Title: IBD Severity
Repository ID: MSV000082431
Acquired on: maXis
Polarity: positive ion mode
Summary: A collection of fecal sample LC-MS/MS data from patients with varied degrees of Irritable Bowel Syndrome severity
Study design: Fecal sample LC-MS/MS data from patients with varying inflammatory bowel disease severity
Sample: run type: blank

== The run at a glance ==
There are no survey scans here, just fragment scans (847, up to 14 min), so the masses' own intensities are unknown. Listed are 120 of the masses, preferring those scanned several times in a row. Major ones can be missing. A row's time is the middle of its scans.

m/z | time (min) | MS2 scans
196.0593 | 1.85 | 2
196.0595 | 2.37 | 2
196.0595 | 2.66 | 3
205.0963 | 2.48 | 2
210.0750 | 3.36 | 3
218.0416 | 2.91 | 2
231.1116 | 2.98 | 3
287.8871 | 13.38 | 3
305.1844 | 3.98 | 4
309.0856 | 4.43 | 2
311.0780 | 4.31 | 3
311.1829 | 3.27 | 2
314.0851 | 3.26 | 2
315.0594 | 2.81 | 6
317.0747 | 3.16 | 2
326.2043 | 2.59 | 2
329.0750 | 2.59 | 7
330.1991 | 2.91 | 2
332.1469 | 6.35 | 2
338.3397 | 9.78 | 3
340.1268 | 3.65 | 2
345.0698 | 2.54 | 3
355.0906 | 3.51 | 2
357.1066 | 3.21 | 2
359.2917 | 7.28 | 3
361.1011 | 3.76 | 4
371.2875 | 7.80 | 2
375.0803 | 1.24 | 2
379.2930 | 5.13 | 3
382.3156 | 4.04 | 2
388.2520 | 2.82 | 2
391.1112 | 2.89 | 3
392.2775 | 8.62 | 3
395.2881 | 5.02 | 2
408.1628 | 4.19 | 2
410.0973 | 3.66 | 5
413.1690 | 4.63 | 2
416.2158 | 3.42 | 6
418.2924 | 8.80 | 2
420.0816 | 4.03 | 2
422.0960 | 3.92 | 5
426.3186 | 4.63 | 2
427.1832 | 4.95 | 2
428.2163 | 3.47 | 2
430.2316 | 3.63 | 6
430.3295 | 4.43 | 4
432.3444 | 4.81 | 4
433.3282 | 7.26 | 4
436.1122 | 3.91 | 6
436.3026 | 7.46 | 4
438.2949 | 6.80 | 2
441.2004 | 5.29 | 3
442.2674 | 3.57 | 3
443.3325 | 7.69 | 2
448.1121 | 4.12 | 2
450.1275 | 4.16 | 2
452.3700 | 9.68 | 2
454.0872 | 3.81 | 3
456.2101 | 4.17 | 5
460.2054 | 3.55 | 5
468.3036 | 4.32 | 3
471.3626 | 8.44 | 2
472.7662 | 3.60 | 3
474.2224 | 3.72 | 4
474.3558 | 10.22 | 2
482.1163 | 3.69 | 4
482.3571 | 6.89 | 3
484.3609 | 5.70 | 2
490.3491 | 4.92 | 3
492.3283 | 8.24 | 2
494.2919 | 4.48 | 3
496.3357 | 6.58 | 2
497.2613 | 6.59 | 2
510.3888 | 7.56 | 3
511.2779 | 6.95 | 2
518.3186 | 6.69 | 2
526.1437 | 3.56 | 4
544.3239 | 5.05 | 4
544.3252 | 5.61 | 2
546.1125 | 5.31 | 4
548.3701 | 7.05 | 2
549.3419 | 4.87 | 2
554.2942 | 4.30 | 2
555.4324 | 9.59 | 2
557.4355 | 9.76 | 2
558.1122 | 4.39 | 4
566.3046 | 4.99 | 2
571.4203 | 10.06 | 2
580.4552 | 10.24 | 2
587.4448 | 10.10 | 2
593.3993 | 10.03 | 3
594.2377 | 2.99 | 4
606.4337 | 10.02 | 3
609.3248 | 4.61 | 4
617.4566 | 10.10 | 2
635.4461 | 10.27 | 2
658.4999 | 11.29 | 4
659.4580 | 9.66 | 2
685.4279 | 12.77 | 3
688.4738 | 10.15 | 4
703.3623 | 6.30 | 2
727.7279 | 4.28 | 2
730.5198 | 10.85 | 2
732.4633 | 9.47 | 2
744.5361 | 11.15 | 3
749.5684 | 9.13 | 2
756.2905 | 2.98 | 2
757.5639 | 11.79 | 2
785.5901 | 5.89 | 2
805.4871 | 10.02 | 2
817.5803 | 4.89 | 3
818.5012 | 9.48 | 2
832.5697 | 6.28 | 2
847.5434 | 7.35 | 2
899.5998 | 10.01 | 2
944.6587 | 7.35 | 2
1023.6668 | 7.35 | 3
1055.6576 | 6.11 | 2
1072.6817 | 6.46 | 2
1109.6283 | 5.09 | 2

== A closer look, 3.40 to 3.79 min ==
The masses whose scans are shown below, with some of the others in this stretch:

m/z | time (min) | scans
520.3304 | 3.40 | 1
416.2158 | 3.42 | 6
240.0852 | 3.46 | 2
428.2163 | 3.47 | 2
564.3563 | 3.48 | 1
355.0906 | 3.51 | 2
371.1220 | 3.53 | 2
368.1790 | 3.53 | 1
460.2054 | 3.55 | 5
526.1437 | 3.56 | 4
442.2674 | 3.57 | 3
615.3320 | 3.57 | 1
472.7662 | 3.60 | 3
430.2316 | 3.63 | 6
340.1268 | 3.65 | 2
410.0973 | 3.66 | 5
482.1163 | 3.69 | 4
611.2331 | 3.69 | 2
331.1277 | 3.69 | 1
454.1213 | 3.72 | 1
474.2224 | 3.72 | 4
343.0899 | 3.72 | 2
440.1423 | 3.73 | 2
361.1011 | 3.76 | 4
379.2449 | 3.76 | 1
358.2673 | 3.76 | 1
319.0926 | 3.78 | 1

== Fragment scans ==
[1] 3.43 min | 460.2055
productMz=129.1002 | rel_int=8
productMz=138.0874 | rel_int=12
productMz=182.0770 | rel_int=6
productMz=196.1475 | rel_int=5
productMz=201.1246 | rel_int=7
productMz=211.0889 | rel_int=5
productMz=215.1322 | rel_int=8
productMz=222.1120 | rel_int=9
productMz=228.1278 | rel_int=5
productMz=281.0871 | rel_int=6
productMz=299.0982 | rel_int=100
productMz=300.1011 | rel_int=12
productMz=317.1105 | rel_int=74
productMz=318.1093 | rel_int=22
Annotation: Best ion formula, uncertain: C23H30N3O7+.
Fragment ions:
  317.1105 C16H17N2O5+ loss of C7H13NO2
  299.0982 C13H17NO7+•
  222.1120 C12H16NO3+
  182.0770 C4H12N3O5+
  138.0874 C3H12N3O3+

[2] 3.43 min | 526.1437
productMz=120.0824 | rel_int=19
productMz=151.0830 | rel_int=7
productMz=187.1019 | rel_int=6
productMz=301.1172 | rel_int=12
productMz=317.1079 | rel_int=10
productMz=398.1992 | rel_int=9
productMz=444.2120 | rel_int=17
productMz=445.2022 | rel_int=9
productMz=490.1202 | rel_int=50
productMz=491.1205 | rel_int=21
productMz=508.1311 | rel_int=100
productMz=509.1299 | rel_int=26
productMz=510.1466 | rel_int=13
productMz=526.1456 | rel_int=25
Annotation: Ranked ion formulas (unconfirmed): C26H28N3O5S2+, score 0.12.

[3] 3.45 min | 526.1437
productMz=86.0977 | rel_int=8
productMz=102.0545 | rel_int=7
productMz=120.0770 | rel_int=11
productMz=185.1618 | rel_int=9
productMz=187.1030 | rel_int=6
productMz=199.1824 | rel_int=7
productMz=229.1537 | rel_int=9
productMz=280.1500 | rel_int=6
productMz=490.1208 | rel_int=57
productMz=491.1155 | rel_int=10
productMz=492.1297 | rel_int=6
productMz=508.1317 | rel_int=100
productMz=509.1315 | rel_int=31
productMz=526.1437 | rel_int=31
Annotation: Losses from the precursor: H2O to 508.1317, 2 H2O to 490.1208. By mass alone: 102.0545 C4H8NO2+.

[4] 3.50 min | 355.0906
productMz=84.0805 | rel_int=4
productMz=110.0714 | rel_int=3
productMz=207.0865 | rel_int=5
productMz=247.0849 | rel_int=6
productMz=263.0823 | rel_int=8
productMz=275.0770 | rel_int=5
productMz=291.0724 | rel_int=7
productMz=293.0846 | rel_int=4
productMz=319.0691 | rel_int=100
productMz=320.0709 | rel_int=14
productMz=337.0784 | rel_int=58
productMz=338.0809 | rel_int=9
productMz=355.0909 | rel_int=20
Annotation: Ion C18H15N2O6+, likely [M+H]+ of C18H14N2O6; structure open.
Fragment ions:
  355.0909 C18H15N2O6+ precursor
  337.0784 C18H13N2O5+ loss of H2O
  319.0691 C18H11N2O4+ loss of 2 H2O
  263.0823 C16H11N2O2+ loss of C2H4O4
  247.0849 C16H11N2O+ loss of C2H4O5
Ranked candidates for C18H14N2O6 [M+H]+:
  17% pyrazolofluostatin B, CC1(O)c2[nH]nc3c(O)c4c(c(c23)C(O)C1O)C(=O)c1cccc(O)c1-4
  83% something else

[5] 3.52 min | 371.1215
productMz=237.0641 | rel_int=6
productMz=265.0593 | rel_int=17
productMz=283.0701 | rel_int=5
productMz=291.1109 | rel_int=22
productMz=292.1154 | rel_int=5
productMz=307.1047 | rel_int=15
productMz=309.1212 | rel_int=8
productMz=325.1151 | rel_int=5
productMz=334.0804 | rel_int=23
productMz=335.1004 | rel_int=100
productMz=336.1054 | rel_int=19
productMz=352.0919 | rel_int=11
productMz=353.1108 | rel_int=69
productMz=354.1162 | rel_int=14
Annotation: Ion formula C19H19N2O6+; adduct and structure open.
Fragment ions:
  353.1108 C19H17N2O5+ loss of H2O
  335.1004 C19H15N2O4+ loss of 2 H2O
  325.1151 C18H17N2O4+ loss of CH2O2
  309.1212 C18H17N2O3+ loss of CH2O3
  307.1047 C18H15N2O3+ loss of CH2O2 + H2O
  291.1109 C18H15N2O2+ loss of CH4O4
  283.0701 C15H11N2O4+ loss of C4H8O2
  265.0593 C15H9N2O3+ loss of C4H10O3
  237.0641 C14H9N2O2+ loss of C5H10O4

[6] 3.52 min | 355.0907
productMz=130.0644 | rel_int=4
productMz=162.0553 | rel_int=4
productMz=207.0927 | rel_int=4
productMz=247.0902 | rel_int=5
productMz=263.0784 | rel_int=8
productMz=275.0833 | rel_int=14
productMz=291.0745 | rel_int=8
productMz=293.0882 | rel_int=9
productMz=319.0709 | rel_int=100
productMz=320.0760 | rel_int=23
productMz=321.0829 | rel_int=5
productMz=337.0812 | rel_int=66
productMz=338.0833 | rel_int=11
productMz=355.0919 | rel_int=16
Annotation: Ion C18H15N2O6+, likely [M+H]+ of C18H14N2O6; structure open.
Fragment ions:
  355.0919 C18H15N2O6+ precursor
  337.0812 C18H13N2O5+ loss of H2O
  319.0709 C18H11N2O4+ loss of 2 H2O
  291.0745 C17H11N2O3+ loss of CH2O2 + H2O
  162.0553 C9H8NO2+ loss of C9H7NO4
  130.0644 C9H8N+
Ranked candidates for C18H14N2O6 [M+H]+:
  17% pyrazolofluostatin B, CC1(O)c2[nH]nc3c(O)c4c(c(c23)C(O)C1O)C(=O)c1cccc(O)c1-4
  83% something else

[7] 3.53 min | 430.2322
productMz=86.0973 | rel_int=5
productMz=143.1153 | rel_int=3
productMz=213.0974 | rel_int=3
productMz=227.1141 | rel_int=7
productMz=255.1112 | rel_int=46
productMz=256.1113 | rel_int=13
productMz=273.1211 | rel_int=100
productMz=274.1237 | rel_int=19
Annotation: Ion C23H32N3O5+, likely [M+H]+ of C23H31N3O5; structure open.
Fragment ions:
  273.1211 C15H17N2O3+ loss of C8H15NO2
  255.1112 C15H15N2O2+ loss of C8H17NO3
  86.0973 C5H12N+

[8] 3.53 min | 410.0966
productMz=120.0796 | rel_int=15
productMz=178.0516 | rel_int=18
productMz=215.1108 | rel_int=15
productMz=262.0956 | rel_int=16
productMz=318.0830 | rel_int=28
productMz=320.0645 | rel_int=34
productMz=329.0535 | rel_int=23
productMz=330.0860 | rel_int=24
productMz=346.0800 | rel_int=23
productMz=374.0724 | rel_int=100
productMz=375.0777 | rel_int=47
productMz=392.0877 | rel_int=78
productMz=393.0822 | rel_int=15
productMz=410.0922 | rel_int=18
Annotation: Ion C20H16N3O7+, likely [M+H]+ of C20H15N3O7; structure open. This scan alone may not settle the call.
Fragment ions:
  410.0922 C20H16N3O7+ precursor
  392.0877 C20H14N3O6+ loss of H2O
  346.0800 C19H12N3O4+ loss of CH2O2 + H2O
  330.0860 C19H12N3O3+ loss of CH4O4
  320.0645 C17H10N3O4+ loss of C3H6O3
  262.0956 C16H12N3O+ loss of C4H4O6
  120.0796 C8H10N+

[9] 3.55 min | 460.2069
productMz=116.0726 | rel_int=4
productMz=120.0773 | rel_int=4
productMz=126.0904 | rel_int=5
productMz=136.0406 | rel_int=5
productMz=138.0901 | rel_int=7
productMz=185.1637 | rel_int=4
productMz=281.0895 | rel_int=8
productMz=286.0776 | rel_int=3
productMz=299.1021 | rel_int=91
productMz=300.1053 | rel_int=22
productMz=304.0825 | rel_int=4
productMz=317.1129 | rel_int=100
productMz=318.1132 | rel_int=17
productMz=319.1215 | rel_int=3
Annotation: Best ion formula, uncertain: C23H30N3O7+.
Fragment ions:
  318.1132 C20H16NO3+
  317.1129 C16H17N2O5+ loss of C7H13NO2
  304.0825 C15H14NO6+ loss of C8H16N2O
  299.1021 C16H15N2O4+ loss of C7H15NO3
  281.0895 C16H13N2O3+ loss of C7H17NO4
  138.0901 C8H12NO+
  126.0904 C7H12NO+

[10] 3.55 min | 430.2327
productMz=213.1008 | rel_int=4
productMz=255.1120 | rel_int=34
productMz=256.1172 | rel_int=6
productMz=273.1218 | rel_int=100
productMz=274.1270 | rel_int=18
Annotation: Ion C23H32N3O5+, likely [M+H]+ of C23H31N3O5; structure open.
Fragment ions:
  273.1218 C15H17N2O3+ loss of C8H15NO2
  255.1120 C15H15N2O2+ loss of C8H17NO3

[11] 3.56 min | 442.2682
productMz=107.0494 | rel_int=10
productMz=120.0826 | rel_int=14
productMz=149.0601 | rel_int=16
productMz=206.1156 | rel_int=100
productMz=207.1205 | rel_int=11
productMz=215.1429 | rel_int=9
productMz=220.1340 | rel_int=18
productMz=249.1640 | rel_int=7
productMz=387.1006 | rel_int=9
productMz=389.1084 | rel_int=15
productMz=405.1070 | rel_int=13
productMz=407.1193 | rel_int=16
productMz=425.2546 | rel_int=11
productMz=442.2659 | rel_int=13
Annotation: Best ion formula, uncertain: C25H36N3O4+.
Fragment ions:
  442.2659 C25H36N3O4+ precursor
  249.1640 C19H21+ loss of C6H15N3O4
  220.1340 C13H18NO2+
  215.1429 C15H19O+
  206.1156 C12H16NO2+
  149.0601 C9H9O2+
  107.0494 C7H7O+

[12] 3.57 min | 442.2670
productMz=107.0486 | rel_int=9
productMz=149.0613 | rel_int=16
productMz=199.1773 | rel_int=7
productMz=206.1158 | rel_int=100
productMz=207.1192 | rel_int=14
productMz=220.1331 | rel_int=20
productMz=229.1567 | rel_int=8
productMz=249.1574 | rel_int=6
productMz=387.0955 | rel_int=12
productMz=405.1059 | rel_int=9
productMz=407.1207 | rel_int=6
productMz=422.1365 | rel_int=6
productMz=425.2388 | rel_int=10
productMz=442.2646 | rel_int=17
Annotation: Best ion formula, uncertain: C25H36N3O4+.
Fragment ions:
  442.2646 C25H36N3O4+ precursor
  425.2388 C25H33N2O4+ loss of NH3
  249.1574 C14H21N2O2+ loss of C11H15NO2
  229.1567 C16H21O+
  220.1331 C13H18NO2+
  206.1158 C12H16NO2+
  107.0486 C7H7O+

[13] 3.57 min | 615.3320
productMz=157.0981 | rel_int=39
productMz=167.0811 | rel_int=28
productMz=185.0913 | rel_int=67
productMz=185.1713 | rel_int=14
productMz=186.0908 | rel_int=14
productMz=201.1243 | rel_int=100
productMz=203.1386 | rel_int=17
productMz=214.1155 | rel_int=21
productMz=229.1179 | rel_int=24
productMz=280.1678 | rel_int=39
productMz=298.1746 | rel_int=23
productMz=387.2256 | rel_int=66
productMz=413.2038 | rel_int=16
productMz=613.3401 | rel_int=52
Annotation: Ion C27H47N6O10+, likely [M+H]+ of C27H46N6O10; structure open. This scan alone may not settle the call.
Fragment ions:
  413.2038 C18H29N4O7+
  387.2256 C22H31N2O4+
  298.1746 C14H24N3O4+
  280.1678 C19H22NO+
  214.1155 C7H14N6O2+•
  203.1386 C9H19N2O3+
  201.1243 C12H15N3+•
  186.0908 C12H12NO+
  185.0913 C8H13N2O3+
  167.0811 C8H11N2O2+

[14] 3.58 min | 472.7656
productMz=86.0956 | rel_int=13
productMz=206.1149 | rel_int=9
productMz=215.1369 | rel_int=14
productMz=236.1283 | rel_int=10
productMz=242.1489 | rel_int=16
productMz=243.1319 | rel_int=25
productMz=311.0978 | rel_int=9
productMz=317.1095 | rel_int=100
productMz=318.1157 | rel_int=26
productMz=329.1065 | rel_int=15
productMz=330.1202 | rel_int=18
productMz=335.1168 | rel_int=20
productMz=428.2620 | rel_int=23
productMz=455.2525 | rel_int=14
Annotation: By mass alone: 86.0956 C5H12N+.

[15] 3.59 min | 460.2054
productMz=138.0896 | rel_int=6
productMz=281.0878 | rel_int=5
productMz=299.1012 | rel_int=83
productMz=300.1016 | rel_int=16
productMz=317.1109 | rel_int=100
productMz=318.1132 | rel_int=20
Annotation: Best ion formula, uncertain: C23H30N3O7+.
Fragment ions:
  317.1109 C16H17N2O5+ loss of C7H13NO2
  299.1012 C16H15N2O4+ loss of C7H15NO3
  138.0896 C8H12NO+

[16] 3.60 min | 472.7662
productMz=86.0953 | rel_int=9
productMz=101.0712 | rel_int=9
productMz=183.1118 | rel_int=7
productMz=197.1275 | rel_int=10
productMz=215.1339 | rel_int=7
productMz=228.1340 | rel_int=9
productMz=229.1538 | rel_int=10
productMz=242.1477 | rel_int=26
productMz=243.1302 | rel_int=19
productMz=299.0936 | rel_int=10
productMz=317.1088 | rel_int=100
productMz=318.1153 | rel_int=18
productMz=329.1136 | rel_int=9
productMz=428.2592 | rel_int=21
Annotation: By mass alone: 101.0712 C4H9N2O+, 86.0953 C5H12N+.

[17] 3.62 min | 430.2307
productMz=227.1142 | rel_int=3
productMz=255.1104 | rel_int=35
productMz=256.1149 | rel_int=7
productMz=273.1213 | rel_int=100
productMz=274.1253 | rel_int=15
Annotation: Ion C23H32N3O5+, likely [M+H]+ of C23H31N3O5; structure open.
Fragment ions:
  273.1213 C15H17N2O3+ loss of C8H15NO2
  255.1104 C15H15N2O2+ loss of C8H17NO3

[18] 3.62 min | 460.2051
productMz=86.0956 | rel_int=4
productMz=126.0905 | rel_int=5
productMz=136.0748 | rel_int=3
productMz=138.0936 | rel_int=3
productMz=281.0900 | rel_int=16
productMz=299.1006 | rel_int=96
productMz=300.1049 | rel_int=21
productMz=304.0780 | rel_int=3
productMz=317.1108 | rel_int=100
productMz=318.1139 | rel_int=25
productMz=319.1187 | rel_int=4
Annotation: Best ion formula, uncertain: C23H30N3O7+.
Fragment ions:
  317.1108 C16H17N2O5+ loss of C7H13NO2
  299.1006 C16H15N2O4+ loss of C7H15NO3
  281.0900 C16H13N2O3+ loss of C7H17NO4
  126.0905 C7H12NO+

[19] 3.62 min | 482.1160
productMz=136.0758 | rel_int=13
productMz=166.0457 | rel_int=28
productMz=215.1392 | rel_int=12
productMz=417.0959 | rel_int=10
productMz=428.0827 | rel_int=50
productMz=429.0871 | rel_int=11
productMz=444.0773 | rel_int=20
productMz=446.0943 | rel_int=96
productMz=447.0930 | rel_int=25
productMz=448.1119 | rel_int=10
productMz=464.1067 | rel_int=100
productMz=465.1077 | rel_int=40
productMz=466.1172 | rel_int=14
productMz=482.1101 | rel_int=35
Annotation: Ranked ion formulas (unconfirmed): C21H19F3N3O7+, score 0.21. Losses from the precursor: H2O to 464.1067, 2 H2O to 446.0943, 3 H2O to 428.0827. By mass alone: 136.0758 C8H10NO+.

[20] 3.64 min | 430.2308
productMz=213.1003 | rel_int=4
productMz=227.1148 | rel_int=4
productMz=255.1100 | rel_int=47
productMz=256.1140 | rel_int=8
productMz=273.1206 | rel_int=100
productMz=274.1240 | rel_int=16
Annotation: Ion C23H32N3O5+, likely [M+H]+ of C23H31N3O5; structure open.
Fragment ions:
  273.1206 C15H17N2O3+ loss of C8H15NO2
  255.1100 C15H15N2O2+ loss of C8H17NO3

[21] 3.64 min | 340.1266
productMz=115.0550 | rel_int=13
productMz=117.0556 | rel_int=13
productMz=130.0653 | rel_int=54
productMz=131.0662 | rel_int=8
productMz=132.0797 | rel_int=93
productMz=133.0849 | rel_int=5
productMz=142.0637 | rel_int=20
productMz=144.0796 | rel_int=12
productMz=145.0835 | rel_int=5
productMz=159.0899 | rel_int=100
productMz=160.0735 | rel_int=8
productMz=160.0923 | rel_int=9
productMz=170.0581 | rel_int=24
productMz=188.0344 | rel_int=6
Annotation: Ion C18H18N3O4+, likely [M+H]+ of C18H17N3O4; structure open.
Fragment ions:
  188.0344 C10H6NO3+ loss of C8H12N2O
  170.0581 C11H8NO+ loss of C7H10N2O3
  159.0899 C10H11N2+ loss of C8H7NO4
  144.0796 C10H10N+ loss of C8H8N2O4
  142.0637 C10H8N+ loss of C8H10N2O4
  132.0797 C9H10N+
  130.0653 C9H8N+
  117.0556 C8H7N+•
  115.0550 C9H7+
Ranked candidates for C18H17N3O4 [M+H]+:
  22% NC(Cc1c[nH]c2ccccc12)C(=O)Nc1ccc(O)c(C(=O)O)c1 (in silico)
  78% something else

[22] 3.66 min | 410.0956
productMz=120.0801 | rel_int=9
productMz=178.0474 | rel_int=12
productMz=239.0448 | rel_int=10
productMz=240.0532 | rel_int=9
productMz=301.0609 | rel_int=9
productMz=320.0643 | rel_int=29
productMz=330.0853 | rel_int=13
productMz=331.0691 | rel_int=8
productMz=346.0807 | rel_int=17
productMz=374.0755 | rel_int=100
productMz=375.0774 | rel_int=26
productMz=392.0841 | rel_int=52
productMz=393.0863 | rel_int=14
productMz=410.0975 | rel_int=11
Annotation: Ion C20H16N3O7+, likely [M+H]+ of C20H15N3O7; structure open.
Fragment ions:
  410.0975 C20H16N3O7+ precursor
  392.0841 C20H14N3O6+ loss of H2O
  374.0755 C20H12N3O5+ loss of 2 H2O
  346.0807 C19H12N3O4+ loss of CH2O2 + H2O
  331.0691 C19H11N2O4+ loss of CH5NO3
  330.0853 C19H12N3O3+ loss of CH4O4
  320.0643 C17H10N3O4+ loss of C3H6O3
  239.0448 C13H7N2O3+ loss of C7H9NO4
  120.0801 C8H10N+

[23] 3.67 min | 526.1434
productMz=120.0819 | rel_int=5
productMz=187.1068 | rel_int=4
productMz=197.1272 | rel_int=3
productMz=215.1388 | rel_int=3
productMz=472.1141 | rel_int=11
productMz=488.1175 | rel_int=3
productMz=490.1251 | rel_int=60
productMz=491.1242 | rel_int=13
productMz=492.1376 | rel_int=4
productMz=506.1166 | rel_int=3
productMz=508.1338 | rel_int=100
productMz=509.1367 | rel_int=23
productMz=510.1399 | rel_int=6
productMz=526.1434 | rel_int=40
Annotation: Formula only (level 4): ion C24H19F3N7O4+; adduct uncertain.
Fragment ions:
  526.1434 C24H19F3N7O4+ precursor
  508.1338 C24H17F3N7O3+ loss of H2O
  491.1242 C24H17F2N6O4+ loss of H2FN
  490.1251 C24H15F3N7O2+ loss of 2 H2O
  472.1141 C24H13F3N7O+ loss of 3 H2O
  120.0819 C5H11FNO+

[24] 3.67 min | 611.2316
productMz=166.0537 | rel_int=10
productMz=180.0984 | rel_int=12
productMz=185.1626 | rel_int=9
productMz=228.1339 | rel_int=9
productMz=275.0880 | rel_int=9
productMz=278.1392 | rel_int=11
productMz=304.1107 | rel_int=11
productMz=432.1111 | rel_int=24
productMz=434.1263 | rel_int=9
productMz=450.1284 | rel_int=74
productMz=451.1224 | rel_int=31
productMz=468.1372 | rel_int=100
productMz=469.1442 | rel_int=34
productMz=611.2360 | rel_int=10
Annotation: Formula only (level 4): C33H33F3N2O6, [M+H]+.
Fragment ions:
  611.2360 C33H34F3N2O6+ precursor
  469.1442 C26H23F2O6+ loss of C7H11FN2
  468.1372 C26H21F3NO4+ loss of C7H13NO2
  451.1224 C25H18F3N2O3+ loss of C8H16O3
  450.1284 C26H19F3NO3+ loss of C7H15NO3
  185.1626 C10H21N2O+
  180.0984 C8H13F3N+

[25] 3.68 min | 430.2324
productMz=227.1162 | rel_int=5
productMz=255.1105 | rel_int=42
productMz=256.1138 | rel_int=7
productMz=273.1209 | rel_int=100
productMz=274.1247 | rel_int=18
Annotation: Ion C23H32N3O5+, likely [M+H]+ of C23H31N3O5; structure open.
Fragment ions:
  273.1209 C15H17N2O3+ loss of C8H15NO2
  255.1105 C15H15N2O2+ loss of C8H17NO3
  227.1162 C14H15N2O+

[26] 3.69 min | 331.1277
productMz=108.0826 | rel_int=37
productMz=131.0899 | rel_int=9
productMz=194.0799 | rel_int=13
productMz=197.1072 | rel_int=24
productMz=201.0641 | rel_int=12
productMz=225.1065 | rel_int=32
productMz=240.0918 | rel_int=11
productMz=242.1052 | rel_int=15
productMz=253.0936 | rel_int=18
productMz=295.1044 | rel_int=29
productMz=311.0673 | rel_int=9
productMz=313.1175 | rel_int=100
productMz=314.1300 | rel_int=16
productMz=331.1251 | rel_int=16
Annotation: Best ion formula, uncertain: C17H19N2O5+.
Fragment ions:
  331.1251 C17H19N2O5+ precursor
  313.1175 C17H17N2O4+ loss of H2O
  295.1044 C17H15N2O3+ loss of 2 H2O
  253.0936 C12H15NO5+•
  242.1052 C14H14N2O2+•
  201.0641 C11H9N2O2+ loss of C6H10O3
  197.1072 C13H13N2+ loss of C4H6O5
  194.0799 C10H12NO3+ loss of C7H7NO2

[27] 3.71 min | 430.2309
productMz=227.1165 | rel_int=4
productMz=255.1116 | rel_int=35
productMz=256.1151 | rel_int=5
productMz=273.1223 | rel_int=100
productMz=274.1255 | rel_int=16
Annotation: Ion C23H32N3O5+, likely [M+H]+ of C23H31N3O5; structure open.
Fragment ions:
  273.1223 C15H17N2O3+ loss of C8H15NO2
  255.1116 C15H15N2O2+ loss of C8H17NO3

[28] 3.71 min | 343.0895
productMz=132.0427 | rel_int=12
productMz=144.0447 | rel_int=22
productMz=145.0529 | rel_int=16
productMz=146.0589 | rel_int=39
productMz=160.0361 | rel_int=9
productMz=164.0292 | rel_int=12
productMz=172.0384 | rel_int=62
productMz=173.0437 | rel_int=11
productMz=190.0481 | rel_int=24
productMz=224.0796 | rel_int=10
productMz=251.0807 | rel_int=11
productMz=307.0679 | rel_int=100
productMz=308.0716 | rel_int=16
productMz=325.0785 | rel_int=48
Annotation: Ion C17H15N2O6+, likely [M+H]+ of C17H14N2O6; structure open.
Fragment ions:
  325.0785 C17H13N2O5+ loss of H2O
  307.0679 C17H11N2O4+ loss of 2 H2O
  251.0807 C15H11N2O2+ loss of C2H4O4
  190.0481 C10H8NO3+ loss of C7H7NO3
  172.0384 C10H6NO2+ loss of C7H9NO4
  146.0589 C9H8NO+ loss of C8H7NO5
  145.0529 C9H7NO+•
  144.0447 C9H6NO+ loss of C8H9NO5
  132.0427 C8H6NO+

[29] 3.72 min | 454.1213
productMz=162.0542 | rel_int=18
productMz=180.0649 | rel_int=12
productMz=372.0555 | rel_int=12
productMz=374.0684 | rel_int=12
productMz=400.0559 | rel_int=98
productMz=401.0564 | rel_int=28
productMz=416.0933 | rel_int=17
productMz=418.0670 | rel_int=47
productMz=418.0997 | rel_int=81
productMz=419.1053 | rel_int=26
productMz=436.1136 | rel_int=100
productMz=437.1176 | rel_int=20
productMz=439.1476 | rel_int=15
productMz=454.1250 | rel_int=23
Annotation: Losses from the precursor: H2O to 436.1136, 2 H2O to 418.0997.

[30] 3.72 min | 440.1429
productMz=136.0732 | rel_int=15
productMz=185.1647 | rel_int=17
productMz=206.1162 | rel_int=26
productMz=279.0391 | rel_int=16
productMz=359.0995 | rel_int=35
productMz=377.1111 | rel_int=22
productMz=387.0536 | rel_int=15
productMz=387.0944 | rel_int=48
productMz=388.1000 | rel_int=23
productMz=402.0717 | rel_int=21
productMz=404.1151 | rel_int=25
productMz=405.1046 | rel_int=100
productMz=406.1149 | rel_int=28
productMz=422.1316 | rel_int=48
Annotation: Ion C22H22N3O7+, likely [M+H]+ of C22H21N3O7; structure open.
Fragment ions:
  422.1316 C22H20N3O6+ loss of H2O
  406.1149 C22H18N2O6+•
  405.1046 C22H17N2O6+ loss of H2O + NH3
  387.0944 C22H15N2O5+ loss of 2 H2O + NH3
  377.1111 C21H17N2O5+ loss of CH5NO2
  359.0995 C21H15N2O4+
  206.1162 C12H16NO2+

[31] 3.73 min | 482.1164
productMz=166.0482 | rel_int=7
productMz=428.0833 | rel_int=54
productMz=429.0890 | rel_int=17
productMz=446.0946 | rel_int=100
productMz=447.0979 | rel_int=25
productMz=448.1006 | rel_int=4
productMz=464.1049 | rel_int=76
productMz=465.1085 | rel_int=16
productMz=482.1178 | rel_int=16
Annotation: Losses from the precursor: H2O to 464.1049, 2 H2O to 446.0946, 3 H2O to 428.0833.

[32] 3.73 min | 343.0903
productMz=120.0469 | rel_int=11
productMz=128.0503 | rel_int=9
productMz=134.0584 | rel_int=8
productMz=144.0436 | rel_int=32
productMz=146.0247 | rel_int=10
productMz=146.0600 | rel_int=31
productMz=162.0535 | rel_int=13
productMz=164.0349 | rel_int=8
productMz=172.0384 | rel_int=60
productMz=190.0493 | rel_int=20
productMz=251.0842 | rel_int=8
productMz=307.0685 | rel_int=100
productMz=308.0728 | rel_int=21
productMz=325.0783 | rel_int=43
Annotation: Ion C17H15N2O6+, likely [M+H]+ of C17H14N2O6; structure open.
Fragment ions:
  325.0783 C17H13N2O5+ loss of H2O
  307.0685 C17H11N2O4+ loss of 2 H2O
  190.0493 C10H8NO3+ loss of C7H7NO3
  172.0384 C10H6NO2+ loss of C7H9NO4
  162.0535 C9H8NO2+ loss of C8H7NO4
  146.0600 C9H8NO+ loss of C8H7NO5
  144.0436 C9H6NO+ loss of C8H9NO5
  134.0584 C8H8NO+

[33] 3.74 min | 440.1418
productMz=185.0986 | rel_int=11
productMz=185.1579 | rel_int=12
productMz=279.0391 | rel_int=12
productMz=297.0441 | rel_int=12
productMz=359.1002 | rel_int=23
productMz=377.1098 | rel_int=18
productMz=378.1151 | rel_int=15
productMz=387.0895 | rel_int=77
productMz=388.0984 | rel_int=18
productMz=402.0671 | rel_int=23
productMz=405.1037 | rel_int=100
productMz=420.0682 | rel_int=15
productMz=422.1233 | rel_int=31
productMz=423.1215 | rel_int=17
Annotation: Best ion formula, uncertain: C22H22N3O7+. This scan alone may not settle the call. Much of the strong signal is not assigned to this ion.

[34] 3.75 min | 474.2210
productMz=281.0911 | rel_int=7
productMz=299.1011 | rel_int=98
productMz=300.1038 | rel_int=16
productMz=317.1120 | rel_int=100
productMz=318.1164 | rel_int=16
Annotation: Ion formula C24H32N3O7+; adduct and structure open.
Fragment ions:
  317.1120 C16H17N2O5+ loss of C8H15NO2
  299.1011 C16H15N2O4+ loss of C8H17NO3
  281.0911 C16H13N2O3+ loss of C8H19NO4

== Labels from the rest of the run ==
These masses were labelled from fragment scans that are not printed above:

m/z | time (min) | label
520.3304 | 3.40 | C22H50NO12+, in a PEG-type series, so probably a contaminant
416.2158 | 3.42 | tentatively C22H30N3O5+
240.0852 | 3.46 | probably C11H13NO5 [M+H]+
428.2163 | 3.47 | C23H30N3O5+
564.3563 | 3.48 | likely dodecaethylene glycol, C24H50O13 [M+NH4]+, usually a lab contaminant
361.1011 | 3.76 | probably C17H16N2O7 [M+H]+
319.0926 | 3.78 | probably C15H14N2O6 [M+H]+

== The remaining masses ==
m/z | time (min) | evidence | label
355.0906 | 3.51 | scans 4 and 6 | probably C18H14N2O6 [M+H]+
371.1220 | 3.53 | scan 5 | C19H19N2O6+
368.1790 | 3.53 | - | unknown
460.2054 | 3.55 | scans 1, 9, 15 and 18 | tentatively C23H30N3O7+
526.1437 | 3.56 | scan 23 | C24H19F3N7O4+
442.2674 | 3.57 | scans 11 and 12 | tentatively C25H36N3O4+
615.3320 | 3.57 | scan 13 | probably C27H46N6O10 [M+H]+
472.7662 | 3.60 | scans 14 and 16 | unknown
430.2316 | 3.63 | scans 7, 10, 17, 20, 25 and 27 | probably C23H31N3O5 [M+H]+
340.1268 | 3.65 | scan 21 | probably C18H17N3O4 [M+H]+
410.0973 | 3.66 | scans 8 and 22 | probably C20H15N3O7 [M+H]+
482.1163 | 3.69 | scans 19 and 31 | unknown
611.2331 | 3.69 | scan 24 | probably C33H33F3N2O6 [M+H]+
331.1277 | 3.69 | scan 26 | tentatively C17H19N2O5+
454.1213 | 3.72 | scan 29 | unknown
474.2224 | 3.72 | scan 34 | C24H32N3O7+
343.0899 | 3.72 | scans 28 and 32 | probably C17H14N2O6 [M+H]+
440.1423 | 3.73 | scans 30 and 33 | probably C22H21N3O7 [M+H]+
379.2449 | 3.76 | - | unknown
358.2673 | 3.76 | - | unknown